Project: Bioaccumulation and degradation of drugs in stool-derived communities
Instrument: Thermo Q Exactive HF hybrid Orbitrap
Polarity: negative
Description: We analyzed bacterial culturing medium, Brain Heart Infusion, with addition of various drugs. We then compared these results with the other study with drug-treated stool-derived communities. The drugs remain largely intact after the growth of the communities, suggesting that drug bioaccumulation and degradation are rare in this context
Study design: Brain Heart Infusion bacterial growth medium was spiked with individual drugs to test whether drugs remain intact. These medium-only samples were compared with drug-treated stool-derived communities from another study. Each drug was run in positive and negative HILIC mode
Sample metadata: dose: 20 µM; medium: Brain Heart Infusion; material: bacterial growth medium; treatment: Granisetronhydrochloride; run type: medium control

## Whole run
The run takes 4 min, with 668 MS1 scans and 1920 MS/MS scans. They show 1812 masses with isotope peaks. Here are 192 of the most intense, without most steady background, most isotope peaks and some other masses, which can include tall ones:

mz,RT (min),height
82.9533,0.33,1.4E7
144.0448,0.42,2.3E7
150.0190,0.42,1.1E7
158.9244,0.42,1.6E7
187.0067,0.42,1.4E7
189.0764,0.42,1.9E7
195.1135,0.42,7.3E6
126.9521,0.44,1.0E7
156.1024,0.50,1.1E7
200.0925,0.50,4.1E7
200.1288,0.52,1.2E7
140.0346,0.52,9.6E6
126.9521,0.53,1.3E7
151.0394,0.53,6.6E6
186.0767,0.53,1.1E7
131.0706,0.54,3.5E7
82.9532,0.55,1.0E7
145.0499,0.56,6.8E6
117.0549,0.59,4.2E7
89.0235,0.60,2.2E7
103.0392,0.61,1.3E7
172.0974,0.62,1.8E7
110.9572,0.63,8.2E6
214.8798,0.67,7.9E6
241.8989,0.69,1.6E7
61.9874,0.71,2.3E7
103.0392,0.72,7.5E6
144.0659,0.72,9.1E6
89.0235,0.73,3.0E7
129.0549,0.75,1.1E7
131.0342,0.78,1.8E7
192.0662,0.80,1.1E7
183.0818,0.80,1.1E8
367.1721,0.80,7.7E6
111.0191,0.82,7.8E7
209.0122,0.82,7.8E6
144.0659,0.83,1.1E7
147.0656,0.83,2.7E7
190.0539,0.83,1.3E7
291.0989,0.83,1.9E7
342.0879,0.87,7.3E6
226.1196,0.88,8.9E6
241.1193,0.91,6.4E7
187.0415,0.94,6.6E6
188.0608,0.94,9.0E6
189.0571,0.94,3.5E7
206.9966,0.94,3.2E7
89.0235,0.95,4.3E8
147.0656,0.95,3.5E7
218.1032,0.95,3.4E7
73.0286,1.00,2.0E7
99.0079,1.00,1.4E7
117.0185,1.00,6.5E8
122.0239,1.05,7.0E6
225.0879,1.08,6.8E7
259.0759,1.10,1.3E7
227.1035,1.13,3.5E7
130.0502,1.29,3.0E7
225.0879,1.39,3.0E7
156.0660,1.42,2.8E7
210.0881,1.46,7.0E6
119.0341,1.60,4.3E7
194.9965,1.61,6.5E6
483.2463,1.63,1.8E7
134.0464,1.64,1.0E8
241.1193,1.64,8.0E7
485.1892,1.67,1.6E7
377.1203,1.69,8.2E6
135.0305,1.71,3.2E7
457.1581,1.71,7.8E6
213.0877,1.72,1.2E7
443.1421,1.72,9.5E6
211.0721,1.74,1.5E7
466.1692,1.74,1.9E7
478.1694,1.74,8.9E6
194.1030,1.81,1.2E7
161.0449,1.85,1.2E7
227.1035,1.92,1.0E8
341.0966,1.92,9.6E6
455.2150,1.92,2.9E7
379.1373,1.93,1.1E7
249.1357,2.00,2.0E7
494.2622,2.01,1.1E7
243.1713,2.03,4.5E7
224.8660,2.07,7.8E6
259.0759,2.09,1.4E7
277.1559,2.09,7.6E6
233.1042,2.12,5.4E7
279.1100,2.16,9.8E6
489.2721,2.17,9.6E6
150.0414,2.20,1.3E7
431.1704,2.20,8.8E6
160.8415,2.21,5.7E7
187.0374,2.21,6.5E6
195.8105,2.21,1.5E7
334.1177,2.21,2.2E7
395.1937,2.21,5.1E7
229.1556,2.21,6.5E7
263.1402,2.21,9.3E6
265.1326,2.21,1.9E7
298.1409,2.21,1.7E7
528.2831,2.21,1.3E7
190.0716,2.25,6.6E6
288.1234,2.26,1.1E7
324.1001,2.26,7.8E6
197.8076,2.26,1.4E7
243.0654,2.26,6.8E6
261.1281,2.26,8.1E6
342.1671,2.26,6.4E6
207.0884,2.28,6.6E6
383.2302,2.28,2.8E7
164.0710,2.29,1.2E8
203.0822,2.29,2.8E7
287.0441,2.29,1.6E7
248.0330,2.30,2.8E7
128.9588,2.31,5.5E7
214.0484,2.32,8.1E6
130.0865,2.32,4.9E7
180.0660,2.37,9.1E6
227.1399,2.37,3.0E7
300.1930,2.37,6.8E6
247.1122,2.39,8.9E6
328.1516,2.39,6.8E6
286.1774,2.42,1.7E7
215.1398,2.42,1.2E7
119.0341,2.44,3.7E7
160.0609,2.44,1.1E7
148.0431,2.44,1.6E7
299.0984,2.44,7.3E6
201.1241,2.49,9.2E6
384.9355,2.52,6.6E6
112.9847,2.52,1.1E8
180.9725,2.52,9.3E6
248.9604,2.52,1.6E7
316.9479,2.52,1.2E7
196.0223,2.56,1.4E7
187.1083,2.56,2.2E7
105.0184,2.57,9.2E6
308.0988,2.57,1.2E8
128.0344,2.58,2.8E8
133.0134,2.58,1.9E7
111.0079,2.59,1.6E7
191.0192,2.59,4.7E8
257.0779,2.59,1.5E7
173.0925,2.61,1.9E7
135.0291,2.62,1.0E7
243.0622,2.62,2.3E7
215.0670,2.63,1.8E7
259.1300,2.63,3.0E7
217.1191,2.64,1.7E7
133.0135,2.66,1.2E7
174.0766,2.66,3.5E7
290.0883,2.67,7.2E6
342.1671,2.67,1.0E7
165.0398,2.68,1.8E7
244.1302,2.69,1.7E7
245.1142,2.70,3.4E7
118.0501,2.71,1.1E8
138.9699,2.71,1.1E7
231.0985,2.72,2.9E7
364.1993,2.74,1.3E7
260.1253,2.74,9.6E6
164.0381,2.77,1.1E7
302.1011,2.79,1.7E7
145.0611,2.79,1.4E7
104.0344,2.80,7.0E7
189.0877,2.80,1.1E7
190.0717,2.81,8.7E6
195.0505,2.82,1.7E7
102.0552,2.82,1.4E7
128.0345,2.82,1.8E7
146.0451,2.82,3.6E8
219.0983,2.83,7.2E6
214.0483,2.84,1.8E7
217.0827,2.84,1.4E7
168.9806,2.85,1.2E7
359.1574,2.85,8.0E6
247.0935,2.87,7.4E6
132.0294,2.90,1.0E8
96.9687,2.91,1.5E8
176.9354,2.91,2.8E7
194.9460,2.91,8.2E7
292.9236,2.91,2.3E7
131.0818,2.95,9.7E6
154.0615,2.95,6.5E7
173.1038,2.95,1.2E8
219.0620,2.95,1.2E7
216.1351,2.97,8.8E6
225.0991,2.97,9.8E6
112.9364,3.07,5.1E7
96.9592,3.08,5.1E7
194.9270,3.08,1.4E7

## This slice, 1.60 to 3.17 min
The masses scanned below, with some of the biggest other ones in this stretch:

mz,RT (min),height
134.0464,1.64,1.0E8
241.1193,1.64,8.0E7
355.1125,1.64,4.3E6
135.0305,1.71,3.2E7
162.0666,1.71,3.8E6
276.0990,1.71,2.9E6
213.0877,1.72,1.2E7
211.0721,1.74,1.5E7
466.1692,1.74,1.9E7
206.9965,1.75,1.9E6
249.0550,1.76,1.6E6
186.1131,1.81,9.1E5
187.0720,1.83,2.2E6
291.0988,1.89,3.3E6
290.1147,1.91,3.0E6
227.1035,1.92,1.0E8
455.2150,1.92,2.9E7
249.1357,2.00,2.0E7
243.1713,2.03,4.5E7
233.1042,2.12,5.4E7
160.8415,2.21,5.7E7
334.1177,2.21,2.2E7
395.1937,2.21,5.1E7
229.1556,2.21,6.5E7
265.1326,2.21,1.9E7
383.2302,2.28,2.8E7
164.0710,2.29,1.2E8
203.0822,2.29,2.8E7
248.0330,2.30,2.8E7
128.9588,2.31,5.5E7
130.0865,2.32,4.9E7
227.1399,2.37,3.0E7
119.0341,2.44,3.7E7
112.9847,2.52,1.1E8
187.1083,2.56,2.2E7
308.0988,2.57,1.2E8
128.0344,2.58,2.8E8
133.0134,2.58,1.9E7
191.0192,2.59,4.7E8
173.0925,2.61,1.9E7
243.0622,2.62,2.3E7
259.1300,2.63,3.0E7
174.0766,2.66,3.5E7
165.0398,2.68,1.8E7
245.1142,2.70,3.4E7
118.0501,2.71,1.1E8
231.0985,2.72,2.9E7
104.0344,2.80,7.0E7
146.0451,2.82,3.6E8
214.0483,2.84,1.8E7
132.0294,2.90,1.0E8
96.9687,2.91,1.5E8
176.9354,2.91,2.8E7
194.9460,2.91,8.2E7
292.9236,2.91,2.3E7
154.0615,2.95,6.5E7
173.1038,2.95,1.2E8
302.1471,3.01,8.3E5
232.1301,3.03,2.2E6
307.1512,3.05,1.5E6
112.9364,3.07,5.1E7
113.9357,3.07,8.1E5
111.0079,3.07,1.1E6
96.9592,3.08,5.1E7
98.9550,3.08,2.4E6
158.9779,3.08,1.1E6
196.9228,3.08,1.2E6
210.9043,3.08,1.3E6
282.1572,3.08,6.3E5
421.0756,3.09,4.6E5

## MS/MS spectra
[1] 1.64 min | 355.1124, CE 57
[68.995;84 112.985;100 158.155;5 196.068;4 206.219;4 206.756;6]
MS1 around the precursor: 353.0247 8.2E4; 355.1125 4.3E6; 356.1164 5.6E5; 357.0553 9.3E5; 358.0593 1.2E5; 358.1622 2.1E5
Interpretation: Ion C13H18F3N2O6-, likely [M+CF3COO]- of C11H18N2O4; structure open. (p = 0.92). Likely class: Carboxylic acids and derivatives. Another ion of the same compound would help confirm this.
Peaks: 112.985 C2F3O2-; 68.995 CF3-

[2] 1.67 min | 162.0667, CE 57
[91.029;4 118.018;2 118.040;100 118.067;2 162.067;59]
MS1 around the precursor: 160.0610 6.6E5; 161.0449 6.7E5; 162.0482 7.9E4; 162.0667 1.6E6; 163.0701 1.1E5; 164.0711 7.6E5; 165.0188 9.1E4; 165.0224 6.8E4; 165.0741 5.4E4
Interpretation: Tentative composition C8H8N3O-. (p = 0.72).
Peaks: 162.067 precursor; 118.040 C6H4N3- (loss of C2H4O); 91.029 C5H3N2- (loss of C3H5NO)

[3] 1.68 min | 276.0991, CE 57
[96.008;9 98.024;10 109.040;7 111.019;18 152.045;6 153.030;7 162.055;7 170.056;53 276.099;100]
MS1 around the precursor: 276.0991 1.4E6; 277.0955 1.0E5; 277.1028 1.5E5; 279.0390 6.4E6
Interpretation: Ion C13H14N3O4-, likely [M-H]- of C13H15N3O4; structure open. (p = 0.92). Likely class: Carboxylic acids and derivatives.
Structure candidates for C13H15N3O4 [M-H]-, most likely first: NC(=O)CC1NC(=O)C(Cc2ccc(O)cc2)NC1=O (in silico), p=0.18; O=C1CNC(=O)C(Cc2ccc(O)cc2)NC(=O)CN1 (in silico), p=0.03; not listed, p=0.79
Peaks: 276.099 precursor; 170.056 C6H8N3O3-; 162.055 C9H8NO2-; 153.030 C6H5N2O3-; 152.045 C6H6N3O2-; 111.019 C4H3N2O2-; 109.040 C5H5N2O-; 98.024 C4H4NO2-; 96.008 C4H2NO2-

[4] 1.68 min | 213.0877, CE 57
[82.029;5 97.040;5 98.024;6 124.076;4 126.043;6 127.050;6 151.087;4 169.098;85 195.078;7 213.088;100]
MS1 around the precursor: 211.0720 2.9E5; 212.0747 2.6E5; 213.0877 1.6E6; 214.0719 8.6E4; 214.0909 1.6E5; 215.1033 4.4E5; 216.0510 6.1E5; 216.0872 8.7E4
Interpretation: The ion is C9H13N2O4-. (p = 1.00).
Peaks: 213.088 precursor; 169.098 C8H13N2O2- (loss of CO2); 151.087 C8H11N2O- (loss of CH2O3); 127.050 C5H7N2O2- (loss of C4H6O2); 124.076 C7H10NO- (loss of C2H3NO3); 98.024 C4H4NO2-; 97.040 C4H5N2O-; 82.029 C4H4NO-

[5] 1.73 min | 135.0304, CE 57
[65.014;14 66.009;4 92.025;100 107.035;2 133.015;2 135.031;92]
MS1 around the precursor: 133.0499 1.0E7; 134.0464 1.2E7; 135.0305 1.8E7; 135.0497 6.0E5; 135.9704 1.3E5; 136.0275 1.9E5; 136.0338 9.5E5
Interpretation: Ion C5H3N4O-, likely [M-H]- of C5H4N4O; structure open. (p = 1.00). Likely class: Imidazopyrimidines.
Structure candidates for C5H4N4O [M-H]-, most likely first: Hypoxanthine, Oc1ncnc2nc[nH]c12, p=0.26; Allopurinol, Oc1ncnc2n[nH]cc12, p=0.16; 2-Hydroxypurine, O=c1ncc2[nH]cnc2[nH]1, p=0.05; not listed, p=0.53
Peaks: 135.031 precursor; 92.025 C4H2N3- (loss of HNCO); 65.014 C3HN2- (loss of C2H2N2O)

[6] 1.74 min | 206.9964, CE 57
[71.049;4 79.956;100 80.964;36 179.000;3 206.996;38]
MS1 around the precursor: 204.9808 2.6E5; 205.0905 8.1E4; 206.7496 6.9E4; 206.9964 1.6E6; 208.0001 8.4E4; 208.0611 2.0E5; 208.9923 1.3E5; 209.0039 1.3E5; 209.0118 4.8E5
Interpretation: Ion C6H7O6S-, likely [M-H]- of C6H8O6S; structure open. (p = 0.99).
Structure candidates for C6H8O6S [M-H]-, most likely first: furaneol sulfate, CC1=C(OS(=O)(=O)O)C(=O)C(C)O1, p=0.10; 4.5-Dimethyl-3-hydroxy-2,5-dihydrofuran-2-one sulfate, CC1=C(OS(=O)(=O)O)C(=O)OC1C, p=0.08; not listed, p=0.82
Peaks: 206.996 precursor; 80.964 HO3S-; 71.049 C4H7O-

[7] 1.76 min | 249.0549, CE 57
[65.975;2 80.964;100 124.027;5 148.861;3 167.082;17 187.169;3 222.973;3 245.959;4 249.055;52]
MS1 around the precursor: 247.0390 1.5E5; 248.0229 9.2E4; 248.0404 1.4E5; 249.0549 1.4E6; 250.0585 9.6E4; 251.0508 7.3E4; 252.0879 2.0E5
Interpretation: Ion C8H13N2O5S-, likely [M-H]- of C8H14N2O5S; structure open. (p = 0.99). Likely class: Carboxylic acids and derivatives.
Structure candidates for C8H14N2O5S [M-H]-, most likely first: CC(C)C1NC(=O)C(CS(=O)(=O)O)NC1=O (in silico), p=0.16; not listed, p=0.84
Peaks: 249.055 precursor; 167.082 C8H11N2O2- (loss of H2O3S); 80.964 HO3S-

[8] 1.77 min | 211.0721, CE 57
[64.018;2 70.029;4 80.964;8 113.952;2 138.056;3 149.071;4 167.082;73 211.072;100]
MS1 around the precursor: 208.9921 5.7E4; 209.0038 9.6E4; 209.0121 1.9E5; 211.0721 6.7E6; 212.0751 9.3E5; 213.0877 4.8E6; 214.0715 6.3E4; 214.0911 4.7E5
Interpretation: The ion is C9H11N2O4-. (p = 1.00).
Peaks: 211.072 precursor; 167.082 C8H11N2O2- (loss of CO2); 149.071 C8H9N2O- (loss of CH2O3); 138.056 C7H8NO2- (loss of C2H3NO2); 70.029 C3H4NO-

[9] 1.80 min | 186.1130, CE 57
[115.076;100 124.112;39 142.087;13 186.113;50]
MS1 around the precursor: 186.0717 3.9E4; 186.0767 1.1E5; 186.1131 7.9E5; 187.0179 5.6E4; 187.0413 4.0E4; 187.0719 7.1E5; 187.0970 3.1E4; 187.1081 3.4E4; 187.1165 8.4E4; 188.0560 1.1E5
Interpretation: Ion C9H16NO3-, likely [M-H]- of C9H17NO3; structure open. (p = 0.99). Likely class: Carboxylic acids and derivatives.
Structure candidates for C9H17NO3 [M-H]-, most likely first: 4-methyl-2-(2-oxopropylamino)pentanoic acid, CC(=O)CNC(CC(C)C)C(=O)O, p=0.50; 3-methyl-2-(2-oxopropylamino)pentanoic acid, CCC(C)C(NCC(C)=O)C(=O)O, p=0.05; not listed, p=0.45
Peaks: 186.113 precursor; 142.087 C7H12NO2- (loss of C2H4O); 124.112 C8H14N- (loss of CH2O3); 115.076 C6H11O2- (loss of C3H5NO)

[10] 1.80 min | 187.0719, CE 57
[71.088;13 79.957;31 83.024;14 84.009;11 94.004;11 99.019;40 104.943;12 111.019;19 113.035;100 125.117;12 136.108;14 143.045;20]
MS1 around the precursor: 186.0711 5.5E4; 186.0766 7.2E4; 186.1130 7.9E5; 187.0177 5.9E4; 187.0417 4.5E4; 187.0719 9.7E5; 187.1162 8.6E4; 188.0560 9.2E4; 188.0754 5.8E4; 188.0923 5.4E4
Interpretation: The ion is C7H11N2O4-. (p = 1.00).
Peaks: 143.045 C5H7N2O3- (loss of C2H4O); 113.035 C4H5N2O2- (loss of C3H6O2); 111.019 C4H3N2O2- (loss of C3H8O2); 99.019 C3H3N2O2- (loss of C4H8O2); 84.009 C3H2NO2-; 83.024 C3H3N2O-

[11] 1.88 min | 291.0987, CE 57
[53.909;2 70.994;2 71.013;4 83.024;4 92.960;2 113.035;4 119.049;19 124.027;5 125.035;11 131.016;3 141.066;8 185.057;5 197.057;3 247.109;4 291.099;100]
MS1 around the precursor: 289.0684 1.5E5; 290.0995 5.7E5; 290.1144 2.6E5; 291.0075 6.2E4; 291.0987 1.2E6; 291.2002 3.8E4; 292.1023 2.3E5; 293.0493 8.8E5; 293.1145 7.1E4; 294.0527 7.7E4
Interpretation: Ion C14H15N2O5-, likely [M-H]- of C14H16N2O5; structure open. (p = 0.96). Likely class: Carboxylic acids and derivatives.
Structure candidates for C14H16N2O5 [M-H]-, most likely first: O=C(O)CCC1NC(=O)C(Cc2ccc(O)cc2)NC1=O (in silico), p=0.21; not listed, p=0.79
Peaks: 291.099 precursor; 247.109 C13H15N2O3- (loss of CO2); 197.057 C8H9N2O4- (loss of C6H6O); 185.057 C7H9N2O4-; 141.066 C6H9N2O2-; 125.035 C5H5N2O2-; 119.049 C8H7O-; 113.035 C4H5N2O2-; 83.024 C3H3N2O-; 71.013 C3H3O2-

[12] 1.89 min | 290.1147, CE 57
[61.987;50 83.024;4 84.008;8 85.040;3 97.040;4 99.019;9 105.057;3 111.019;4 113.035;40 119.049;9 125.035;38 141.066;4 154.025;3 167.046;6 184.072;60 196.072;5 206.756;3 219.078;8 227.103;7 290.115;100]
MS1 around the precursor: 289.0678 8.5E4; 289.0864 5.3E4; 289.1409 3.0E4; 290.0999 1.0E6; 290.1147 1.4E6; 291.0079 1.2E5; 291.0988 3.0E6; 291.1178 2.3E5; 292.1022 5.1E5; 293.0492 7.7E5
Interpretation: The ion is C14H16N3O4-. (p = 0.95). Likely class: Carboxylic acids and derivatives.
Peaks: 290.115 precursor; 219.078 C11H11N2O3- (loss of C3H5NO); 196.072 C8H10N3O3- (loss of C6H6O); 184.072 C7H10N3O3-; 167.046 C7H7N2O3-; 154.025 C5H4N3O3-; 141.066 C6H9N2O2-; 125.035 C5H5N2O2-; 119.049 C8H7O-; 113.035 C4H5N2O2-; 111.019 C4H3N2O2-; 99.019 C3H3N2O2-; 97.040 C4H5N2O-; 85.040 C3H5N2O-; 84.008 C3H2NO2-; 83.024 C3H3N2O-

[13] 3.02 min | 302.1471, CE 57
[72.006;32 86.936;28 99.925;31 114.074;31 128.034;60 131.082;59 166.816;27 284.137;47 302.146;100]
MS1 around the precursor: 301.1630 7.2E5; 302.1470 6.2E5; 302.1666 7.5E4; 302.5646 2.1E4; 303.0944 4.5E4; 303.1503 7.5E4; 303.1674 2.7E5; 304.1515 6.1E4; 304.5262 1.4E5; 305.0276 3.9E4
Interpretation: Ion C11H20N5O5-, likely [M-H]- of C11H21N5O5; structure open. (p = 0.74).
Structure candidates for C11H21N5O5 [M-H]-, most likely first: gamma-Glutamylarginine, N=C(N)NCCCC(NC(=O)CCC(N)C(=O)O)C(=O)O, p=0.46; not listed, p=0.54
Peaks: 302.146 precursor; 284.137 C11H18N5O4- (loss of H2O); 131.082 C5H11N2O2-; 128.034 C5H6NO3-

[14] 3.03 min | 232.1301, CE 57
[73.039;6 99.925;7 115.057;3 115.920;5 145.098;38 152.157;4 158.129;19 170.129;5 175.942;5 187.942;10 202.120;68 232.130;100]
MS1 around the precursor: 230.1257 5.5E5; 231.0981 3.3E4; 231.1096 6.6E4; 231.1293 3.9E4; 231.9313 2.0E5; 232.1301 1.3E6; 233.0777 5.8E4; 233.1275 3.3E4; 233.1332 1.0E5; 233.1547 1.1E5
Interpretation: Tentatively Seryl-lysine, NCCCCC(NC(=O)C(N)CO)C(=O)O or a related isomer (C9H19N3O4, [M-H]-). (p = 0.69). Likely class: Carboxylic acids and derivatives.
Peaks: 232.130 precursor; 202.120 C8H16N3O3- (loss of CH2O); 170.129 C8H16N3O- (loss of CH2O3); 158.129 C7H16N3O- (loss of C2H2O3); 145.098 C6H13N2O2- (loss of C3H5NO2); 73.039 C2H5N2O-

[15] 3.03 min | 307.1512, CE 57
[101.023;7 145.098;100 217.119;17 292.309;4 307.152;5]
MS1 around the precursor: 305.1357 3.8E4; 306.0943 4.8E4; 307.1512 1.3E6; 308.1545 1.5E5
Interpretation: Tentative composition C12H23N2O7-. (p = 0.73). Likely class: Carboxylic acids and derivatives.
Structure candidates for C12H24N2O7 [M-H]-, most likely first: fructosyl-lysine, NC(CCCCNCC(=O)C(O)C(O)C(O)CO)C(=O)O, p=0.21; not listed, p=0.79
Peaks: 307.152 precursor; 217.119 C9H17N2O4- (loss of C3H6O3); 145.098 C6H13N2O2-; 101.023 C4H5O3-

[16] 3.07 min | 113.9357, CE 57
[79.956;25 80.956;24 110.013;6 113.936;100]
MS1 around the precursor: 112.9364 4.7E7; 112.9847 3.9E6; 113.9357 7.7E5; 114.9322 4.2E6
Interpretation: Reads as inorganic or metal-containing ion. A better scan would help confirm this. (p = 0.78)

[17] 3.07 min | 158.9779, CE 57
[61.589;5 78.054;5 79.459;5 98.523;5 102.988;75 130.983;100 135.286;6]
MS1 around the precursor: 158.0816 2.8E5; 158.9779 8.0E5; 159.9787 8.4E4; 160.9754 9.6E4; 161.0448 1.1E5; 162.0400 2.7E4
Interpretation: Probably not a sample metabolite as such: magnesium adduct ion, MgC3H3O6-. A better scan would help confirm this. (p = 0.84)

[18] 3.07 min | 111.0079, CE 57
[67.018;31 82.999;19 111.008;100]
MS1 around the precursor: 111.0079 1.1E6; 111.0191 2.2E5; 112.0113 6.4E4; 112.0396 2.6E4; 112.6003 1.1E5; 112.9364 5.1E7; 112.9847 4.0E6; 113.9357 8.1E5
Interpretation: Ion C5H3O3-, likely [M-H]- of C5H4O3; structure open. A better scan would help confirm this. (p = 0.91).
Structure candidates for C5H4O3 [M-H]-, most likely first: 2-Furoic acid, O=C(O)c1ccco1, p=0.08; C=C1C=C(O)C(=O)O1 (in silico), p=0.03; not listed, p=0.89
Peaks: 111.008 precursor; 67.018 C4H3O- (loss of CO2)

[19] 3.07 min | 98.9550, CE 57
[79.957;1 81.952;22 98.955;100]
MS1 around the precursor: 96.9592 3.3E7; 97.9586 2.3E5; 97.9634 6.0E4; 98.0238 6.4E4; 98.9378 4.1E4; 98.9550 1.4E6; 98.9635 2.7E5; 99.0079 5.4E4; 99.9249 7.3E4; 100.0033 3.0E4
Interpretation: Reads as inorganic or metal-containing ion. A better scan would help confirm this. (p = 0.78)

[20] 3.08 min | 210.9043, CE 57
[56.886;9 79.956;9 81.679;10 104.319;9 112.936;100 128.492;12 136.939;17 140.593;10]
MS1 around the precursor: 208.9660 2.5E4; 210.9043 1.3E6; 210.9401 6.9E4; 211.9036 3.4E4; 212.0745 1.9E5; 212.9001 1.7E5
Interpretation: Reads as inorganic or metal-containing ion. (p = 0.80)

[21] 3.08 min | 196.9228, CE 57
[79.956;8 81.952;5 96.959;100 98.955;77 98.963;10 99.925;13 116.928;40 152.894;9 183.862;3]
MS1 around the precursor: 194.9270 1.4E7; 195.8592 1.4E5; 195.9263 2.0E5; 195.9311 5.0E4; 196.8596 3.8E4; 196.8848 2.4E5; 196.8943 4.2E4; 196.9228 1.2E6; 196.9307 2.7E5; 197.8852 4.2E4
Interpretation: Reads as inorganic or metal-containing ion. (p = 0.80)

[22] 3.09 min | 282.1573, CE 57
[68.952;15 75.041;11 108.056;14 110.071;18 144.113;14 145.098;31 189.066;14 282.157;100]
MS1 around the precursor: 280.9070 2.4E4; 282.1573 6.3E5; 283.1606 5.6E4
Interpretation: Ion C12H20N5O3-, likely [M-H]- of C12H21N5O3; structure open. (p = 0.92). Likely class: Carboxylic acids and derivatives. A better scan would help confirm this.
Structure candidates for C12H21N5O3 [M-H]-, most likely first: Histidinyl-Lysine, NCCCCC(NC(=O)C(N)Cc1c[nH]cn1)C(=O)O, p=0.16; lysylhistidine, NCCCCC(N)C(=O)NC(Cc1cnc[nH]1)C(=O)O, p=0.03; not listed, p=0.81
Peaks: 282.157 precursor; 189.066 C10H9N2O2-; 145.098 C6H13N2O2-; 144.113 C6H14N3O-; 110.071 C5H8N3-; 108.056 C5H6N3-

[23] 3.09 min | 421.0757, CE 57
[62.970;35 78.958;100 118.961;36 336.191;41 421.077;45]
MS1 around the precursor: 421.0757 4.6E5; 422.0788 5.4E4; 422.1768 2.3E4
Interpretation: The ion is C12H22O14P-. A better scan would help confirm this.

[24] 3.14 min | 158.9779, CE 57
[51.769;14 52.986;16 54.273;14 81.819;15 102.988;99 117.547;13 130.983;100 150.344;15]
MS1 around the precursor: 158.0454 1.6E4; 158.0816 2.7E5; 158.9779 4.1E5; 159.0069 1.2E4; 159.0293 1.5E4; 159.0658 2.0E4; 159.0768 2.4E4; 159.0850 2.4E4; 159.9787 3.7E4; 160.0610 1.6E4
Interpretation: Probably not a sample metabolite as such: magnesium adduct ion, MgC3H3O6-. A better scan would help confirm this. (p = 0.84)

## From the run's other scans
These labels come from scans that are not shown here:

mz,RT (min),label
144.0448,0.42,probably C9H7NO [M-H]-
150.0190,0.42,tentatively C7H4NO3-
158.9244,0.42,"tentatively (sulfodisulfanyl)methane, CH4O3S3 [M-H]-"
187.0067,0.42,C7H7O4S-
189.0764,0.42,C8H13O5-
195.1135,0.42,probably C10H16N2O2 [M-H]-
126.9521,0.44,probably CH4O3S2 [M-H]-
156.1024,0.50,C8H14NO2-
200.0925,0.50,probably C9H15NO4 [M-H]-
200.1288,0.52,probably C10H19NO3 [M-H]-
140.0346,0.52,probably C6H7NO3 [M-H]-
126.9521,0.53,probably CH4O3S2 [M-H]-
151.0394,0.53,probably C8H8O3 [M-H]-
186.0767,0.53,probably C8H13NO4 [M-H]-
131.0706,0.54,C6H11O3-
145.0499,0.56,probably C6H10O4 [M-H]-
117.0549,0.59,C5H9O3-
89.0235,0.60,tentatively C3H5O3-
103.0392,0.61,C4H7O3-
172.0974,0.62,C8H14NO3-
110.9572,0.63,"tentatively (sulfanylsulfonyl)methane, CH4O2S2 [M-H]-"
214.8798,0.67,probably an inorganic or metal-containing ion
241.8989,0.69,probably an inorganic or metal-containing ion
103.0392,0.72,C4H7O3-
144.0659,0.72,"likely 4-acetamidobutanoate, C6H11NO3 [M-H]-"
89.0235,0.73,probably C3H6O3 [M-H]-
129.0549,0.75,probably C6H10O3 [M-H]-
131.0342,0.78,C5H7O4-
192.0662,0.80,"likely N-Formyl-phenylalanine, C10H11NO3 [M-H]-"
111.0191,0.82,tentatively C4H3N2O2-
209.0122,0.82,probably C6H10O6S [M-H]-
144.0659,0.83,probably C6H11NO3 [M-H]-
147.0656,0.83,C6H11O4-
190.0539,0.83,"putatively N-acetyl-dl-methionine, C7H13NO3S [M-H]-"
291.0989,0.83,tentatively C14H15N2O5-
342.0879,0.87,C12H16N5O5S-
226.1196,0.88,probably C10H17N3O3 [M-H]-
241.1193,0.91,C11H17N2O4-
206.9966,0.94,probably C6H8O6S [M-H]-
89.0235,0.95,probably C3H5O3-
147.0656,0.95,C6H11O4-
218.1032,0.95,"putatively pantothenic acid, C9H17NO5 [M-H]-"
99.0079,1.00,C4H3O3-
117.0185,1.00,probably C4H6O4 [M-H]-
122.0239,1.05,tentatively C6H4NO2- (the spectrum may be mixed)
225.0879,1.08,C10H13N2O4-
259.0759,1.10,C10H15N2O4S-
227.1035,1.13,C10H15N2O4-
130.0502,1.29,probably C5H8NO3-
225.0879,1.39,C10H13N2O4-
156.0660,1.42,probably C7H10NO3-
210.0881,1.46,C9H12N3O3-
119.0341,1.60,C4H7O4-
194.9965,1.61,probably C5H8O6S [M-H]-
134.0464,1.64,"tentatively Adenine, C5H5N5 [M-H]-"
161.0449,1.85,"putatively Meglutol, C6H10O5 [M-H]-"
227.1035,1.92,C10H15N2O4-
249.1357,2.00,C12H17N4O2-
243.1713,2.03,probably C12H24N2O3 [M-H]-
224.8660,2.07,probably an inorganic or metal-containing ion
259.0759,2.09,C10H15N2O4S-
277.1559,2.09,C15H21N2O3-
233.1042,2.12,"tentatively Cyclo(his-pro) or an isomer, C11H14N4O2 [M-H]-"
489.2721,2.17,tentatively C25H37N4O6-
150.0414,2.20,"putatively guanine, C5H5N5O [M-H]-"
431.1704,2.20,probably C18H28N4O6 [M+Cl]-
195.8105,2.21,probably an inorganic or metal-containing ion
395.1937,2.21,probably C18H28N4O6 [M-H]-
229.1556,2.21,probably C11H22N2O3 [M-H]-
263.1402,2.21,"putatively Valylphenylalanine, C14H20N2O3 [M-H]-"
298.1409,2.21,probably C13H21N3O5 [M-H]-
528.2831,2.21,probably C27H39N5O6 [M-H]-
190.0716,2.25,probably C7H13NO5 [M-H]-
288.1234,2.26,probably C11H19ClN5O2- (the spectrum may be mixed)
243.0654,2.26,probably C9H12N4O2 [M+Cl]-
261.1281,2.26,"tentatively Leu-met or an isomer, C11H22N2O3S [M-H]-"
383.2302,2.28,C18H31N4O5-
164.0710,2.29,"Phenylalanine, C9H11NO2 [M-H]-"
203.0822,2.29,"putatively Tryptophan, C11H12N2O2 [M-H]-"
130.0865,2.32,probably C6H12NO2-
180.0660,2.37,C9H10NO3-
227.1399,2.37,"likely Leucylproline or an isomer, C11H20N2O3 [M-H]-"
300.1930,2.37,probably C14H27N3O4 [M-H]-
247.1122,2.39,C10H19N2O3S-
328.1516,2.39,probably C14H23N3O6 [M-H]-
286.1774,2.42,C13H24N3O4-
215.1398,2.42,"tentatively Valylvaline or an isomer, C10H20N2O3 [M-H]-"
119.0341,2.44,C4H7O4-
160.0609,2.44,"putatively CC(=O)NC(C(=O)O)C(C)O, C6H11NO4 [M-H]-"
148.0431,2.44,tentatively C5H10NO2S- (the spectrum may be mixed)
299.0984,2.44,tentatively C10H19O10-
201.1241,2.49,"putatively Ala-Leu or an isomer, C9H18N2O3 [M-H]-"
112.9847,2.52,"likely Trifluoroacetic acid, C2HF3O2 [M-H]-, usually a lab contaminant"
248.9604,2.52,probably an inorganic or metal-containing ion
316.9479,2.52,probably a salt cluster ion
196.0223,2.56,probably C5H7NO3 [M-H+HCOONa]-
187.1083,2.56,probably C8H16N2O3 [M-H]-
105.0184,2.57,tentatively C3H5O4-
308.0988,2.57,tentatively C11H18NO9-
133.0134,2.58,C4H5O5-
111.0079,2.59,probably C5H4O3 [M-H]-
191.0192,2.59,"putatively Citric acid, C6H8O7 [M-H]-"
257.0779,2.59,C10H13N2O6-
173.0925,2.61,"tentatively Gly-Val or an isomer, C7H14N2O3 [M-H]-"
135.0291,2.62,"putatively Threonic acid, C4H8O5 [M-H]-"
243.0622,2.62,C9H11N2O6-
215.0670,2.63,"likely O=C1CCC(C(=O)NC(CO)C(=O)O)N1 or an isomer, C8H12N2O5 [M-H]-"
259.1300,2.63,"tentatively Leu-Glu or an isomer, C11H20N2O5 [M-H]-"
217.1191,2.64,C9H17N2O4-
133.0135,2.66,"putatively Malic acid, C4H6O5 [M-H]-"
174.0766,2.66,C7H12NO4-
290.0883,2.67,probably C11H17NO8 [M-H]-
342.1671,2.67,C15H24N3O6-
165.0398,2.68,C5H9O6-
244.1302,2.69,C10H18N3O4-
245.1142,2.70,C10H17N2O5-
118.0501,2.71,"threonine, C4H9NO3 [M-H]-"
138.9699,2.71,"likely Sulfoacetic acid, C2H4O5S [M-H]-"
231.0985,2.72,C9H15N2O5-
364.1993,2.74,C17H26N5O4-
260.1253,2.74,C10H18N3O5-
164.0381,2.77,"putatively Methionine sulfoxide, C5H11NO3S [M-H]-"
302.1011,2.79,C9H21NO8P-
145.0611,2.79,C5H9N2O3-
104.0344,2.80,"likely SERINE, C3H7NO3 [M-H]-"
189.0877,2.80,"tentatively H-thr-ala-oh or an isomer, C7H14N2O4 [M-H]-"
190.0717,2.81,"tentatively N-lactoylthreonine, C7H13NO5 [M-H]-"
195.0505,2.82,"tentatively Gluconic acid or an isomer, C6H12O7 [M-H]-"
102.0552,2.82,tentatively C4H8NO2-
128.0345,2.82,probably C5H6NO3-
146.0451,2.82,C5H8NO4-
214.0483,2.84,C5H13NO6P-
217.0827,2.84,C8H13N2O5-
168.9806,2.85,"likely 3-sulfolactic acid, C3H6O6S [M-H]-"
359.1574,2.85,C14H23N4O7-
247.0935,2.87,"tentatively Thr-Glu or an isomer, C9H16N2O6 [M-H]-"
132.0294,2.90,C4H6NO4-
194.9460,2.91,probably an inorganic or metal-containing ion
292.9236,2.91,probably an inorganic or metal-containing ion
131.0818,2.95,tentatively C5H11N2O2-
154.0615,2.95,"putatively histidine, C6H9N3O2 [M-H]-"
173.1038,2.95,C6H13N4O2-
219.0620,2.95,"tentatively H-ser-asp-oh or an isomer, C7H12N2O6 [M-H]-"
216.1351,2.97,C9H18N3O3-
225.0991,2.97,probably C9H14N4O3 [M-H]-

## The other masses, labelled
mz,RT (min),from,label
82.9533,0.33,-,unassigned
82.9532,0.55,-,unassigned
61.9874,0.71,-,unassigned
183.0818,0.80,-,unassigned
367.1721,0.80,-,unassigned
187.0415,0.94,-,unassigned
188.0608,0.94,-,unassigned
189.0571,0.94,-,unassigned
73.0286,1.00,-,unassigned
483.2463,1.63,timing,probably [2M-H]- of the molecule that gives 355.1125 (C11H18N2O4)
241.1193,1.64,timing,probably [M-H]- of the molecule that gives 355.1125 (C11H18N2O4)
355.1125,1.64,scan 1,probably C11H18N2O4 [M+CF3COO]-
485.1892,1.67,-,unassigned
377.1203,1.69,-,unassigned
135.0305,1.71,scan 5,probably C5H4N4O [M-H]-
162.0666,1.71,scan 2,tentatively C8H8N3O-
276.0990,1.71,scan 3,probably C13H15N3O4 [M-H]-
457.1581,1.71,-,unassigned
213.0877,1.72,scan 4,C9H13N2O4-
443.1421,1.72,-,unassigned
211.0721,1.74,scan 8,C9H11N2O4-
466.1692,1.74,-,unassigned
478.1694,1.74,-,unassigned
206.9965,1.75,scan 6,probably C6H8O6S [M-H]-
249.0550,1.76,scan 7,probably C8H14N2O5S [M-H]-
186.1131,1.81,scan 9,probably C9H17NO3 [M-H]-
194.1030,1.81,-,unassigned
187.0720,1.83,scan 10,C7H11N2O4-
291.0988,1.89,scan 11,probably C14H16N2O5 [M-H]-
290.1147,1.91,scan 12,C14H16N3O4-
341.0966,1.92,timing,probably [M+CF3COO]- of the molecule that gives 227.1035 (C10H16N2O4)
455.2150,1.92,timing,probably [2M-H]- of the molecule that gives 227.1035 (C10H16N2O4)
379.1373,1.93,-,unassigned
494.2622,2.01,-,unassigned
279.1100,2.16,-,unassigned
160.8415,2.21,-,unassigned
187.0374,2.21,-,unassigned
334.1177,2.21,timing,probably [M+Cl]- of the molecule that gives 298.1409 (C13H21N3O5)
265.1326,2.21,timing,probably [M+Cl]- of the molecule that gives 229.1556 (C11H22N2O3)
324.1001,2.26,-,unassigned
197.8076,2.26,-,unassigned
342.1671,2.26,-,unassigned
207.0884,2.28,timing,probably [M-H]- of the molecule that gives 243.0654 (C9H12N4O2)
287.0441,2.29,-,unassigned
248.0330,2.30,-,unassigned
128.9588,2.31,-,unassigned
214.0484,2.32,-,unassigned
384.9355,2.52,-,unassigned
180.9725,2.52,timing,"probably [M-H+HCOONa]- of the molecule that gives 112.9847 (likely Trifluoroacetic acid), usually a lab contaminant"
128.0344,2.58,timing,probably [M-H]- of the molecule that gives 196.0223 (C5H7NO3)
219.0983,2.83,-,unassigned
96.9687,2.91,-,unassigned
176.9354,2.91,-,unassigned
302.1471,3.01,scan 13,probably C11H21N5O5 [M-H]-
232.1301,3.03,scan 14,"tentatively Seryl-lysine or an isomer, C9H19N3O4 [M-H]-"
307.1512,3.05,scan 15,tentatively C12H23N2O7-
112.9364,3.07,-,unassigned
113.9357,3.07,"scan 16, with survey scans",probably an isotope peak of 112.9364
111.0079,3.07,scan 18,probably C5H4O3 [M-H]-
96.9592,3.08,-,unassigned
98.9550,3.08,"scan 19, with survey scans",probably an isotope peak of 96.9592
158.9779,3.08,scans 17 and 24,probably a magnesium adduct ion
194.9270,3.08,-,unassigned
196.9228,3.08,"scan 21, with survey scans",probably an isotope peak of 194.9270
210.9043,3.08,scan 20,probably an inorganic or metal-containing ion
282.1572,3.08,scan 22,probably C12H21N5O3 [M-H]-
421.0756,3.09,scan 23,probably C12H22O14P-

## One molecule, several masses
- At 1.64 min, 3 masses probably come from one molecule, C11H18N2O4: 355.1125 [M+CF3COO]-, 241.1193 [M-H]- and 483.2463 [2M-H]-.
- At 1.92 min, 3 masses probably come from one molecule, C10H16N2O4: 227.1035 [M-H]-, 341.0966 [M+CF3COO]- and 455.2150 [2M-H]-.
- At 2.21 min, 2 masses probably come from one molecule, C11H22N2O3: 229.1556 [M-H]- and 265.1326 [M+Cl]-.
- At 2.21 min, 2 masses probably come from one molecule, C13H21N3O5: 298.1409 [M-H]- and 334.1177 [M+Cl]-.
- At 2.26 min, 2 masses probably come from one molecule, C9H12N4O2: 243.0654 [M+Cl]- and 207.0884 [M-H]-.
- At 2.52 min, 2 masses probably come from one molecule, likely Trifluoroacetic acid (C2HF3O2), usually a lab contaminant: 112.9847 [M-H]- and 180.9725 [M-H+HCOONa]-.
- At 2.56 min, 2 masses probably come from one molecule, C5H7NO3: 196.0223 [M-H+HCOONa]- and 128.0344 [M-H]-.